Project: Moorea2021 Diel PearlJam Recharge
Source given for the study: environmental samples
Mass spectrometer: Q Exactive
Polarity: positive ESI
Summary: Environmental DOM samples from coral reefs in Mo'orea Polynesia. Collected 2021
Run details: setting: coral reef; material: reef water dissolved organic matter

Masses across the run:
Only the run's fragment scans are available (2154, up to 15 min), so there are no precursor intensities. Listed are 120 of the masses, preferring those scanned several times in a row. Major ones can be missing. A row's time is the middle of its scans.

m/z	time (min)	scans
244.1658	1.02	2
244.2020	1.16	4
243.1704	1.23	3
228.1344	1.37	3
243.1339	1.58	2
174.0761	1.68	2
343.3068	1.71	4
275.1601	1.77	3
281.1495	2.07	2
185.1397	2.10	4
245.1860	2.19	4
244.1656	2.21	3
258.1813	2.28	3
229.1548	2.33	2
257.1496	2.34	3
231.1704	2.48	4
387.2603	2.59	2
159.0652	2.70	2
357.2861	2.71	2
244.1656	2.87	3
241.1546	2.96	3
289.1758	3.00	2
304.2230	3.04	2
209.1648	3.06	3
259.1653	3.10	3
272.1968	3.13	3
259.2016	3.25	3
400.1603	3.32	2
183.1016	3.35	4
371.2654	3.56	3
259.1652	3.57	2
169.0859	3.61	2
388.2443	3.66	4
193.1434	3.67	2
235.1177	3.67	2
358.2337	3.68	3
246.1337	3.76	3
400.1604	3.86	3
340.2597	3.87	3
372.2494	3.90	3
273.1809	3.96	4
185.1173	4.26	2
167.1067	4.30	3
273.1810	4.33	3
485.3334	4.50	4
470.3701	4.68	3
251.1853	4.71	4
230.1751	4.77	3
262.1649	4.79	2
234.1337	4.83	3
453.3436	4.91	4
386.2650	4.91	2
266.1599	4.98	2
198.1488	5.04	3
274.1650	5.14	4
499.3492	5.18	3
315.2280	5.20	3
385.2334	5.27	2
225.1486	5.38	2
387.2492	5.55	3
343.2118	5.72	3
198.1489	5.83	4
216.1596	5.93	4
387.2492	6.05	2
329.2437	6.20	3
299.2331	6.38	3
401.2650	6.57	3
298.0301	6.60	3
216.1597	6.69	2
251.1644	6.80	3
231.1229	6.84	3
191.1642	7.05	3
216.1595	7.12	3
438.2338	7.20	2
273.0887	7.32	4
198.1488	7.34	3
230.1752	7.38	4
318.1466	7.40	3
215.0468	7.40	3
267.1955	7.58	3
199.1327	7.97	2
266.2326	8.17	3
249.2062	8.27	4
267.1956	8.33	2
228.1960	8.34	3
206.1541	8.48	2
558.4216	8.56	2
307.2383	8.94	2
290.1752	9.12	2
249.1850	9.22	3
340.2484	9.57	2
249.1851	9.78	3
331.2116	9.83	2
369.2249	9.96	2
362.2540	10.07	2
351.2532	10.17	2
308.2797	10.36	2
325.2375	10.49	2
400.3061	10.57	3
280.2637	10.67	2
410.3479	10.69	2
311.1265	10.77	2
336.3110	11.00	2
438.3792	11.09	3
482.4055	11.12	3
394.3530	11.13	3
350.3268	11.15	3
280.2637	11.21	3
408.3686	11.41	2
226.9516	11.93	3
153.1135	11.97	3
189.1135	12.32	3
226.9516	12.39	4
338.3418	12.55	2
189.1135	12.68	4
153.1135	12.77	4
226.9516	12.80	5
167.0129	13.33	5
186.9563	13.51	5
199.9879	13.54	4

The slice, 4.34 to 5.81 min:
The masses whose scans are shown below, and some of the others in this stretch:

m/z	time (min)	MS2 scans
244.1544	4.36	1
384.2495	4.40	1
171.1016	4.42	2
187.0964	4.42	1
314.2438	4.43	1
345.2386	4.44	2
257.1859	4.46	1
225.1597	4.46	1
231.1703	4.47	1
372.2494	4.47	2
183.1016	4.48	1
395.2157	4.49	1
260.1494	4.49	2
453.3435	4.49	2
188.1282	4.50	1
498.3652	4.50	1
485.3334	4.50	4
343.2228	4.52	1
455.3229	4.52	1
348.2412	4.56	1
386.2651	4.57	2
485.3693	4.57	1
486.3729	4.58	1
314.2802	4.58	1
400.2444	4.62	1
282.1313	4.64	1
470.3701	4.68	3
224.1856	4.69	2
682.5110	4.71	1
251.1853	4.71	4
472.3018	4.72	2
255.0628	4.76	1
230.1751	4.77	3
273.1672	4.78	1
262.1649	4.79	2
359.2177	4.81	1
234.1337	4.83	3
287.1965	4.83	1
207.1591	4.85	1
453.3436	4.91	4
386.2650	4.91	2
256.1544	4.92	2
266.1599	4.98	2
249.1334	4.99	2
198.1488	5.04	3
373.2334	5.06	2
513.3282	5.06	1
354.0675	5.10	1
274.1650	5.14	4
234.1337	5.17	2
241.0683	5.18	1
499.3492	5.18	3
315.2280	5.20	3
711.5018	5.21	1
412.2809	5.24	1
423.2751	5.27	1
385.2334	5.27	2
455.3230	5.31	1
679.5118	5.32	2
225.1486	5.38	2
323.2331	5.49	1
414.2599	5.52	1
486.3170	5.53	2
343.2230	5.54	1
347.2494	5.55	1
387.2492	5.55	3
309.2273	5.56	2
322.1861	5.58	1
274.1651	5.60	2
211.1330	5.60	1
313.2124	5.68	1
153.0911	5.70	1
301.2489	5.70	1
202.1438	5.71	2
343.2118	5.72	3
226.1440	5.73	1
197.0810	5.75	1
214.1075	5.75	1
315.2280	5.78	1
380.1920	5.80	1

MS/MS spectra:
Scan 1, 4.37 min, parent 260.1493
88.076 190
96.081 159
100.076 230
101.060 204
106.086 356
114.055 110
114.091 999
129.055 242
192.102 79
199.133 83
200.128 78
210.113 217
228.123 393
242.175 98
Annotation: Ion formula C12H22NO5+; adduct and structure open.
Fragment ions:
88.076 C4H10NO+
96.081 C6H10N+
100.076 C5H10NO+
101.060 C5H9O2+
106.086 C4H12NO2+
114.055 C5H8NO2+
114.091 C6H12NO+
129.055 C6H9O3+
192.102 C11H14NO2+
199.133 C11H19O3+ loss of CH3NO2
200.128 C10H18NO3+ loss of C2H4O2
210.113 C11H16NO3+
228.123 C11H18NO4+ loss of CH4O

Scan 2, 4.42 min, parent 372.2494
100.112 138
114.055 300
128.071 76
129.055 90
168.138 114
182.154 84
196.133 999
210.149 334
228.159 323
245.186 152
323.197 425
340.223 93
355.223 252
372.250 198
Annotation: Likely formula C18H33N3O5 ([M+H]+, ion C18H34N3O5+).
Fragment ions:
100.112 C6H14N+
114.055 C5H8NO2+
128.071 C6H10NO2+
129.055 C6H9O3+
168.138 C10H18NO+
182.154 C11H20NO+
196.133 C11H18NO2+
210.149 C12H20NO2+
228.159 C12H22NO3+
245.186 C12H25N2O3+
323.197 C17H27N2O4+
340.223 C17H30N3O4+ loss of CH4O
355.223 C18H31N2O5+ loss of NH3
372.250 precursor

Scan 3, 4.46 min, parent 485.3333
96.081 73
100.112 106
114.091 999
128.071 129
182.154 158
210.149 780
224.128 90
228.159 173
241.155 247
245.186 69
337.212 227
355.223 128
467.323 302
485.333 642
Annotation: Likely formula C24H44N4O6 ([M+H]+, ion C24H45N4O6+).
Fragment ions:
96.081 C6H10N+
100.112 C6H14N+
114.091 C6H12NO+
128.071 C6H10NO2+
182.154 C11H20NO+
210.149 C12H20NO2+
224.128 C12H18NO3+
228.159 C12H22NO3+
241.155 C12H21N2O3+
245.186 C12H25N2O3+
337.212 C18H29N2O4+
355.223 C18H31N2O5+
467.323 C24H43N4O5+ loss of H2O
485.333 precursor

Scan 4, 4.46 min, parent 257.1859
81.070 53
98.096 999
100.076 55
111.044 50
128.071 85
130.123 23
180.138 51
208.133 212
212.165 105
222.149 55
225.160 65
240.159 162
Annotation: Likely formula C13H24N2O3 ([M+H]+, ion C13H25N2O3+).
Fragment ions:
81.070 C6H9+
98.096 C6H12N+
100.076 C5H10NO+
111.044 C6H7O2+
128.071 C6H10NO2+
180.138 C11H18NO+ loss of C2H7NO2
208.133 C12H18NO2+
212.165 C12H22NO2+ loss of CH3NO
222.149 C13H20NO2+ loss of H2O + NH3
225.160 C12H21N2O2+ loss of CH4O
240.159 C13H22NO3+ loss of NH3

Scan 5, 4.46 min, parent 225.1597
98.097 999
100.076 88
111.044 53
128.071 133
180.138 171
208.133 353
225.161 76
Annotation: Ion formula C12H21N2O2+; adduct and structure open.
Fragment ions:
98.097 C6H12N+
100.076 C5H10NO+
111.044 C6H7O2+
128.071 C6H10NO2+ loss of C6H11N
180.138 C11H18NO+ loss of CH3NO
208.133 C12H18NO2+ loss of NH3
225.161 precursor

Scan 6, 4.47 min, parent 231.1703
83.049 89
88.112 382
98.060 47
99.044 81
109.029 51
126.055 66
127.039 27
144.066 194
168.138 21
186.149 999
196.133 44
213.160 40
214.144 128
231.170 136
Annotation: Ion formula C11H23N2O3+; adduct and structure open.
Fragment ions:
83.049 C5H7O+
88.112 C5H14N+
98.060 C5H8NO+
99.044 C5H7O2+
109.029 C6H5O2+
126.055 C6H8NO2+
144.066 C6H10NO3+ loss of C5H13N
186.149 C10H20NO2+ loss of CH3NO
196.133 C11H18NO2+ loss of H2O + NH3
213.160 C11H21N2O2+ loss of H2O
214.144 C11H20NO3+ loss of NH3
231.170 precursor

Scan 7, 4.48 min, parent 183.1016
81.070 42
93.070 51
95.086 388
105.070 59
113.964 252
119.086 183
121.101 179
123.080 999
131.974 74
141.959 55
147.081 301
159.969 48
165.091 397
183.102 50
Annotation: Ion formula C10H15O3+; adduct and structure open.
Fragment ions:
81.070 C6H9+
93.070 C7H9+ loss of C3H6O3
95.086 C7H11+ loss of C3H4O3
105.070 C8H9+ loss of C2H6O3
119.086 C9H11+ loss of CH2O2 + H2O
121.101 C9H13+ loss of CH2O3
123.080 C8H11O+ loss of C2H4O2
147.081 C10H11O+ loss of 2 H2O
165.091 C10H13O2+ loss of H2O
183.102 precursor

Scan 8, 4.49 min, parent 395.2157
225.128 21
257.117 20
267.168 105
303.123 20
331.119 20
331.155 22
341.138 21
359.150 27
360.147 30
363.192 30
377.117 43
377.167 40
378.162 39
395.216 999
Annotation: Ion formula C18H32N2NaO6+; adduct and structure open. Another ion of the same compound would help confirm this.

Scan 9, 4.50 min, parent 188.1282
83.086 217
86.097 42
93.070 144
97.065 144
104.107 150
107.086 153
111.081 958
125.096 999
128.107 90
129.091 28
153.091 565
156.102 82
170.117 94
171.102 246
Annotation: Ion formula C9H18NO3+; adduct and structure open. Class: Lactones.
Fragment ions:
83.086 C6H11+
93.070 C7H9+
97.065 C6H9O+ loss of C3H9NO2
107.086 C8H11+
111.081 C7H11O+ loss of C2H7NO2
125.096 C8H13O+ loss of CH5NO2
153.091 C9H13O2+ loss of H2O + NH3
156.102 C8H14NO2+ loss of CH4O
170.117 C9H16NO2+ loss of H2O
171.102 C9H15O3+ loss of NH3

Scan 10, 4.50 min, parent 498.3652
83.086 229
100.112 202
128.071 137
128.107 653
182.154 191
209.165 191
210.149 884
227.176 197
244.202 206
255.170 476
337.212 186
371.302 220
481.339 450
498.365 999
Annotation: Likely formula C25H47N5O5 ([M+H]+, ion C25H48N5O5+).
Fragment ions:
83.086 C6H11+
100.112 C6H14N+
128.071 C6H10NO2+
128.107 C7H14NO+
182.154 C11H20NO+
209.165 C12H21N2O+
210.149 C12H20NO2+
227.176 C12H23N2O2+
244.202 C12H26N3O2+
255.170 C13H23N2O3+
337.212 C18H29N2O4+
371.302 C19H39N4O3+
481.339 C25H45N4O5+ loss of NH3
498.365 precursor

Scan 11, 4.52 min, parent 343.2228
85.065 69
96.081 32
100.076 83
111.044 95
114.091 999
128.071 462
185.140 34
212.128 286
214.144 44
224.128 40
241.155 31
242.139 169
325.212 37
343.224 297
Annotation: Likely formula C17H30N2O5 ([M+H]+, ion C17H31N2O5+).
Fragment ions:
85.065 C5H9O+
100.076 C5H10NO+
111.044 C6H7O2+
114.091 C6H12NO+
128.071 C6H10NO2+
212.128 C11H18NO3+
214.144 C11H20NO3+
242.139 C12H20NO4+
343.224 precursor

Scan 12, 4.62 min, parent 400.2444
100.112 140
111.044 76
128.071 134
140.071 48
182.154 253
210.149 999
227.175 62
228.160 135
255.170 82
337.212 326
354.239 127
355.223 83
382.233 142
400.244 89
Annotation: Likely formula C19H33N3O6 ([M+H]+, ion C19H34N3O6+).
Fragment ions:
100.112 C6H14N+
111.044 C6H7O2+
128.071 C6H10NO2+
140.071 C7H10NO2+
182.154 C11H20NO+
210.149 C12H20NO2+
227.175 C12H23N2O2+
228.160 C12H22NO3+
255.170 C13H23N2O3+
337.212 C18H29N2O4+ loss of CH5NO2
354.239 C18H32N3O4+ loss of CH2O2
355.223 C18H31N2O5+ loss of CH3NO
382.233 C19H32N3O5+ loss of H2O
400.244 precursor

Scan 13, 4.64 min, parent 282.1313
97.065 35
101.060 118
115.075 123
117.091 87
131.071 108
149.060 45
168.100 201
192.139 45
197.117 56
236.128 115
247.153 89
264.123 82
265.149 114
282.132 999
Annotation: Likely formula C12H21NO5 ([M+Na]+, ion C12H21NNaO5+). Class: Fatty Acyls. Another ion of the same compound would help confirm this.
Fragment ions:
97.065 C6H9O+
101.060 C5H9O2+
115.075 C6H11O2+
117.091 C6H13O2+
131.071 C6H11O3+
149.060 C9H9O2+
168.100 C7H15NNaO2+
197.117 C11H17O3+ loss of CH4NNaO2
282.132 precursor

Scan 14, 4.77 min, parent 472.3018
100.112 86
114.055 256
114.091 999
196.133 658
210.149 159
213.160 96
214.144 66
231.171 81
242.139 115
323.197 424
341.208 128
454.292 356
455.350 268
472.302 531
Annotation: Likely formula C23H41N3O7 ([M+H]+, ion C23H42N3O7+).
Fragment ions:
100.112 C6H14N+
114.055 C5H8NO2+
114.091 C6H12NO+
196.133 C11H18NO2+
210.149 C12H20NO2+
213.160 C11H21N2O2+
214.144 C11H20NO3+
231.171 C11H23N2O3+
242.139 C12H20NO4+
323.197 C17H27N2O4+
341.208 C17H29N2O5+
454.292 C23H40N3O6+ loss of H2O
472.302 precursor

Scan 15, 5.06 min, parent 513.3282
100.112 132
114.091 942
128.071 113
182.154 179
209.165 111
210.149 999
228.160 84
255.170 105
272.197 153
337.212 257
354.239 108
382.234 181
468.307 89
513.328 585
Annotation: Likely formula C25H44N4O7 ([M+H]+, ion C25H45N4O7+).
Fragment ions:
100.112 C6H14N+
114.091 C6H12NO+
128.071 C6H10NO2+
182.154 C11H20NO+
209.165 C12H21N2O+
210.149 C12H20NO2+
228.160 C12H22NO3+
255.170 C13H23N2O3+
272.197 C13H26N3O3+
337.212 C18H29N2O4+
354.239 C18H32N3O4+
382.234 C19H32N3O5+
468.307 C24H42N3O6+ loss of CH3NO
513.328 precursor

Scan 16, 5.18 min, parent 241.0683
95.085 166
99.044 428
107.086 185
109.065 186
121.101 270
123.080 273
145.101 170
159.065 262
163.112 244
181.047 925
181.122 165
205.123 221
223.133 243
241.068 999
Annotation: Likely formula C9H14O6 ([M+Na]+, ion C9H14NaO6+).
Fragment ions:
95.085 C7H11+
99.044 C5H7O2+
109.065 C7H9O+
123.080 C8H11O+
159.065 C7H11O4+ loss of C2H3NaO2
181.047 C7H10NaO4+ loss of C2H4O2
241.068 precursor
Ranked candidates for C9H14O6 [M+Na]+:
triacetin, CC(=O)OCC(COC(C)=O)OC(C)=O (19%)
1,1-diacetyloxypropan-2-yl acetate, CC(=O)OC(C)C(OC(C)=O)OC(C)=O (8%)
not listed (73%)

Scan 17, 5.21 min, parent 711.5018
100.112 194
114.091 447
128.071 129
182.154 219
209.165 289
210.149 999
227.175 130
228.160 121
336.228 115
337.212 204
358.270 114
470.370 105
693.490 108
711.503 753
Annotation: Likely formula C36H66N6O8 ([M+H]+, ion C36H67N6O8+).
Fragment ions:
100.112 C6H14N+
114.091 C6H12NO+
128.071 C6H10NO2+
182.154 C11H20NO+
209.165 C12H21N2O+
210.149 C12H20NO2+
227.175 C12H23N2O2+
228.160 C12H22NO3+
336.228 C18H30N3O3+
337.212 C18H29N2O4+
358.270 C18H36N3O4+
470.370 C24H48N5O4+
693.490 C36H65N6O7+ loss of H2O
711.503 precursor

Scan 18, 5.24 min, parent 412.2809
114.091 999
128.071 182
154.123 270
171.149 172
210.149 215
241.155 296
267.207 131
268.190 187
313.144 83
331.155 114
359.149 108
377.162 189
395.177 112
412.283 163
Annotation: Best ion formula, uncertain: C21H38N3O5+.
Fragment ions:
114.091 C6H12NO+
128.071 C6H10NO2+
154.123 C9H16NO+
171.149 C9H19N2O+
210.149 C12H20NO2+
241.155 C12H21N2O3+
267.207 C15H27N2O2+
268.190 C15H26NO3+
412.283 precursor

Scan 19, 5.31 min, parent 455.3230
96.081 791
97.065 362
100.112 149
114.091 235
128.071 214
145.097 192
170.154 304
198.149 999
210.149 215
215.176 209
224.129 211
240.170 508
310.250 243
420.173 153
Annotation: Best ion formula, uncertain: C23H43N4O5+.
Fragment ions:
96.081 C6H10N+
97.065 C6H9O+
100.112 C6H14N+
114.091 C6H12NO+
128.071 C6H10NO2+
145.097 C6H13N2O2+
170.154 C10H20NO+
198.149 C11H20NO2+
210.149 C12H20NO2+
215.176 C11H23N2O2+
224.129 C12H18NO3+
240.170 C12H22N3O2+

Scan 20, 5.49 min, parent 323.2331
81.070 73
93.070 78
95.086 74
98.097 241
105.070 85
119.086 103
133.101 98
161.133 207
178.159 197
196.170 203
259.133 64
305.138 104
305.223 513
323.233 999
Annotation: Ion formula C18H31N2O3+; adduct and structure open.
Fragment ions:
81.070 C6H9+
93.070 C7H9+
95.086 C7H11+
98.097 C6H12N+
105.070 C8H9+
119.086 C9H11+
133.101 C10H13+
161.133 C12H17+
178.159 C12H20N+
196.170 C12H22NO+
305.223 C18H29N2O2+ loss of H2O
323.233 precursor

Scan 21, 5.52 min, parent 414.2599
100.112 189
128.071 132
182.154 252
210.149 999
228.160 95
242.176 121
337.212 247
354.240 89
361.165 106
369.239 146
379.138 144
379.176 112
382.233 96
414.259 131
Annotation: Likely formula C20H35N3O6 ([M+H]+, ion C20H36N3O6+).
Fragment ions:
100.112 C6H14N+
128.071 C6H10NO2+
182.154 C11H20NO+
210.149 C12H20NO2+
228.160 C12H22NO3+
242.176 C13H24NO3+
337.212 C18H29N2O4+ loss of C2H7NO2
354.240 C18H32N3O4+ loss of C2H4O2
369.239 C19H33N2O5+ loss of CH3NO
382.233 C19H32N3O5+ loss of CH4O
414.259 precursor

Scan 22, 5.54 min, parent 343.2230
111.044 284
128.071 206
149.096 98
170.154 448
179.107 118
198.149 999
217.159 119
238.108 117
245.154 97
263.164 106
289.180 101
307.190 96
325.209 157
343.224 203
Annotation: Likely formula C17H30N2O5 ([M+H]+, ion C17H31N2O5+).
Fragment ions:
111.044 C6H7O2+
128.071 C6H10NO2+
149.096 C10H13O+
170.154 C10H20NO+
179.107 C11H15O2+
198.149 C11H20NO2+
217.159 C15H21O+
245.154 C16H21O2+
263.164 C16H23O3+
343.224 precursor

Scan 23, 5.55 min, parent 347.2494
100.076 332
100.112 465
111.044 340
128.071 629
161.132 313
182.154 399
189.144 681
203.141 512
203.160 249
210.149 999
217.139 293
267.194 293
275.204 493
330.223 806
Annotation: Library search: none. Formula: undetermined. Neutral losses: NH3 to 330.223. Small ions: 161.132 C12H17+, 128.071 C6H10NO2+, 111.044 C6H7O2+, 100.112 C6H14N+, 100.076 C5H10NO+.

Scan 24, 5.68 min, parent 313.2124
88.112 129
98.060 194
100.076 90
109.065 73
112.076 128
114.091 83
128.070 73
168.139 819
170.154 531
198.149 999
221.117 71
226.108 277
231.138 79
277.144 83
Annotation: Likely formula C16H28N2O4 ([M+H]+, ion C16H29N2O4+).
Fragment ions:
88.112 C5H14N+
98.060 C5H8NO+
100.076 C5H10NO+
109.065 C7H9O+
112.076 C6H10NO+
114.091 C6H12NO+
128.070 C6H10NO2+
168.139 C10H18NO+
170.154 C10H20NO+
198.149 C11H20NO2+
221.117 C13H17O3+
226.108 C11H16NO4+ loss of C5H13N
231.138 C15H19O2+

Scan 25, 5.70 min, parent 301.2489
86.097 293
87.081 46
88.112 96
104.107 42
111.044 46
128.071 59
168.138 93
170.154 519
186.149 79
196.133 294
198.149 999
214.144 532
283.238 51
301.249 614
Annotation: Likely formula C16H32N2O3 ([M+H]+, ion C16H33N2O3+). Class: Fatty Acyls.
Fragment ions:
86.097 C5H12N+
87.081 C5H11O+
88.112 C5H14N+
104.107 C5H14NO+
111.044 C6H7O2+
128.071 C6H10NO2+
168.138 C10H18NO+
170.154 C10H20NO+
186.149 C10H20NO2+
198.149 C11H20NO2+
214.144 C11H20NO3+ loss of C5H13N
283.238 C16H31N2O2+ loss of H2O
301.249 precursor
Ranked candidates for C16H32N2O3 [M+H]+:
CCCCCNC(=O)CCCCC(=O)NCCCCCO (in silico) (18%)
not listed (82%)

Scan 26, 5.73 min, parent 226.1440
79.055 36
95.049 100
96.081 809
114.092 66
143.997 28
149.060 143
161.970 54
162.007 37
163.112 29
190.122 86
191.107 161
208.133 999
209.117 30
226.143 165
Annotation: Ion formula C12H20NO3+; adduct and structure open. May be an in-source fragment.
Fragment ions:
95.049 C6H7O+
96.081 C6H10N+
114.092 C6H12NO+
149.060 C9H9O2+
191.107 C12H15O2+ loss of H2O + NH3
208.133 C12H18NO2+ loss of H2O
226.143 precursor

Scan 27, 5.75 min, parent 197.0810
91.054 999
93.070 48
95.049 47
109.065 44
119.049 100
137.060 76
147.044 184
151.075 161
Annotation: Ion formula C10H13O4+; adduct and structure open.
Fragment ions:
91.054 C7H7+
93.070 C7H9+
95.049 C6H7O+
109.065 C7H9O+ loss of C3H4O3
119.049 C8H7O+ loss of C2H6O3
137.060 C8H9O2+ loss of C2H4O2
147.044 C9H7O2+
151.075 C9H11O2+ loss of CH2O2

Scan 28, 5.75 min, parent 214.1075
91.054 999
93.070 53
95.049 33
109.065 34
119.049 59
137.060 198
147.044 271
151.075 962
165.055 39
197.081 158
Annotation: Ion formula C10H16NO4+; adduct and structure open.
Fragment ions:
91.054 C7H7+
93.070 C7H9+
119.049 C8H7O+
137.060 C8H9O2+ loss of C2H7NO2
147.044 C9H7O2+
151.075 C9H11O2+ loss of CH5NO2
197.081 C10H13O4+ loss of NH3

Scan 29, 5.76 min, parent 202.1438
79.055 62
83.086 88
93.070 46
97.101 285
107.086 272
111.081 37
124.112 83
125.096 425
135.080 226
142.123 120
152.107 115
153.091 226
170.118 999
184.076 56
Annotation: Ion formula C10H20NO3+; adduct and structure open. Class: Fatty Acyls.
Fragment ions:
79.055 C6H7+
83.086 C6H11+
93.070 C7H9+
97.101 C7H13+
107.086 C8H11+
124.112 C8H14N+ loss of C2H6O3
125.096 C8H13O+ loss of C2H7NO2
135.080 C9H11O+
142.123 C8H16NO+ loss of C2H4O2
152.107 C9H14NO+
153.091 C9H13O2+
170.118 C9H16NO2+ loss of CH4O

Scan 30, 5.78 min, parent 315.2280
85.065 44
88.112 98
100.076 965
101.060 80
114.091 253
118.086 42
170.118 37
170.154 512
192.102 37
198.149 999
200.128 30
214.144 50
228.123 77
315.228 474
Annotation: Likely formula C16H30N2O4 ([M+H]+, ion C16H31N2O4+).
Fragment ions:
85.065 C5H9O+
88.112 C5H14N+
100.076 C5H10NO+
101.060 C5H9O2+
114.091 C6H12NO+
118.086 C5H12NO2+
170.154 C10H20NO+
198.149 C11H20NO2+
214.144 C11H20NO3+
228.123 C11H18NO4+ loss of C5H13N
315.228 precursor
Ranked candidates for C16H30N2O4 [M+H]+:
CCCCCNC(=O)CCCCC(=O)NCCCCC(=O)O (in silico) (11%)
not listed (89%)

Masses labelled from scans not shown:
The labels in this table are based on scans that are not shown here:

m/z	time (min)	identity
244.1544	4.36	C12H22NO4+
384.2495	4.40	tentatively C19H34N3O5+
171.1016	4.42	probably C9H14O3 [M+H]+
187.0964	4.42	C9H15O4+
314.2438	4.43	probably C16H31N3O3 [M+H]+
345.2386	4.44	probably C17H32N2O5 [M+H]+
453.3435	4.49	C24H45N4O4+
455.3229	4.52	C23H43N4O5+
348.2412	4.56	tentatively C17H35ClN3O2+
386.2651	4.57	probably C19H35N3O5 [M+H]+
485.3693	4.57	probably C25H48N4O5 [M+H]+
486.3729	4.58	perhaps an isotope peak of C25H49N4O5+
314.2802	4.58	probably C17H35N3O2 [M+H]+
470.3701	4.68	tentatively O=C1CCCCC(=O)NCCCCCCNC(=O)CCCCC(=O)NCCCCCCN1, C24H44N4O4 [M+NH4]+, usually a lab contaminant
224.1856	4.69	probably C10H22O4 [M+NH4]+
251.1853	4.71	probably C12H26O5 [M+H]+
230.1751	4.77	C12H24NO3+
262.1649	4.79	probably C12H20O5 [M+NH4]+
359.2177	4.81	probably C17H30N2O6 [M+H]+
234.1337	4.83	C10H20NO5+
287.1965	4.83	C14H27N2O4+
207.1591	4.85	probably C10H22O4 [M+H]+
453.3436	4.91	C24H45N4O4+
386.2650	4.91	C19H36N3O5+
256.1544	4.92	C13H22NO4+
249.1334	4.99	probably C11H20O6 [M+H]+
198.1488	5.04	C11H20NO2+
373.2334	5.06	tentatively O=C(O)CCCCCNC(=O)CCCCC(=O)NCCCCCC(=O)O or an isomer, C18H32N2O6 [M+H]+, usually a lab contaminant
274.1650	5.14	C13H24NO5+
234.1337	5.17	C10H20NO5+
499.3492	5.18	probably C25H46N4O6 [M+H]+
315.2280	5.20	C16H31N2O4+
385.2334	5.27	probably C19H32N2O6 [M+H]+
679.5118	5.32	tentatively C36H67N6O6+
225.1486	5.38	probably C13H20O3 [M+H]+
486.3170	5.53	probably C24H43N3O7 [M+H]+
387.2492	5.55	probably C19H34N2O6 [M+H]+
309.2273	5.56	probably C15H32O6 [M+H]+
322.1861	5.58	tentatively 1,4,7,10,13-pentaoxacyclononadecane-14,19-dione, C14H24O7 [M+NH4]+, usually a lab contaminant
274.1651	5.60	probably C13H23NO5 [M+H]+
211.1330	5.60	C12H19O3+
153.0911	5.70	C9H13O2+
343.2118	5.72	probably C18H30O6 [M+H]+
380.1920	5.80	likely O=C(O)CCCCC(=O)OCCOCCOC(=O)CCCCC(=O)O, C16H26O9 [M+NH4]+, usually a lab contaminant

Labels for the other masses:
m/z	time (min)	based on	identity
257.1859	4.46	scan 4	probably C13H24N2O3 [M+H]+
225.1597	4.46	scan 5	C12H21N2O2+
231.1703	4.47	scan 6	C11H23N2O3+
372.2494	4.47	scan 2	probably C18H33N3O5 [M+H]+
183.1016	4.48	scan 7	C10H15O3+
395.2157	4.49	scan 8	probably C18H32N2NaO6+
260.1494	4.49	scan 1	C12H22NO5+
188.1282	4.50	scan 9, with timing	probably [M+NH4]+ of the molecule that gives 171.1016 (C9H14O3)
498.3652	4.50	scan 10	probably C25H47N5O5 [M+H]+
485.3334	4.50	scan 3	probably C24H44N4O6 [M+H]+
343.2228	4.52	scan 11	probably C17H30N2O5 [M+H]+
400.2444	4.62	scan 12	probably C19H33N3O6 [M+H]+
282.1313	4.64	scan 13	probably C12H21NO5 [M+Na]+
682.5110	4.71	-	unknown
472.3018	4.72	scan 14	probably C23H41N3O7 [M+H]+
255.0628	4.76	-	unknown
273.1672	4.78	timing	probably [M+Na]+ of the molecule that gives 251.1853 (C12H26O5)
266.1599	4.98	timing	probably [M+NH4]+ of the molecule that gives 249.1334 (C11H20O6)
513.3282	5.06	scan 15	probably C25H44N4O7 [M+H]+
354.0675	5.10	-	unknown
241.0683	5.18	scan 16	probably C9H14O6 [M+Na]+
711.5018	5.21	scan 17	probably C36H66N6O8 [M+H]+
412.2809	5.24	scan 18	tentatively C21H38N3O5+
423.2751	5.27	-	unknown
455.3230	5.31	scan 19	tentatively C23H43N4O5+
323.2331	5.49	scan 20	C18H31N2O3+
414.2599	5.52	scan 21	probably C20H35N3O6 [M+H]+
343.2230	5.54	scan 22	probably C17H30N2O5 [M+H]+
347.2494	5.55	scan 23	unknown
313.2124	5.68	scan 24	probably C16H28N2O4 [M+H]+
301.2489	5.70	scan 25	probably C16H32N2O3 [M+H]+
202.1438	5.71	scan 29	C10H20NO3+
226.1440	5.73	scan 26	C12H20NO3+
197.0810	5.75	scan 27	C10H13O4+
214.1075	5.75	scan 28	C10H16NO4+
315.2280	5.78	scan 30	probably C16H30N2O4 [M+H]+

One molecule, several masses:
- At 4.42 min, 2 masses probably come from one molecule, C9H14O3: 171.1016 [M+H]+ and 188.1282 [M+NH4]+.
- At 4.71 min, 2 masses probably come from one molecule, C12H26O5: 251.1853 [M+H]+ and 273.1672 [M+Na]+.
- At 4.99 min, 2 masses probably come from one molecule, C11H20O6: 249.1334 [M+H]+ and 266.1599 [M+NH4]+.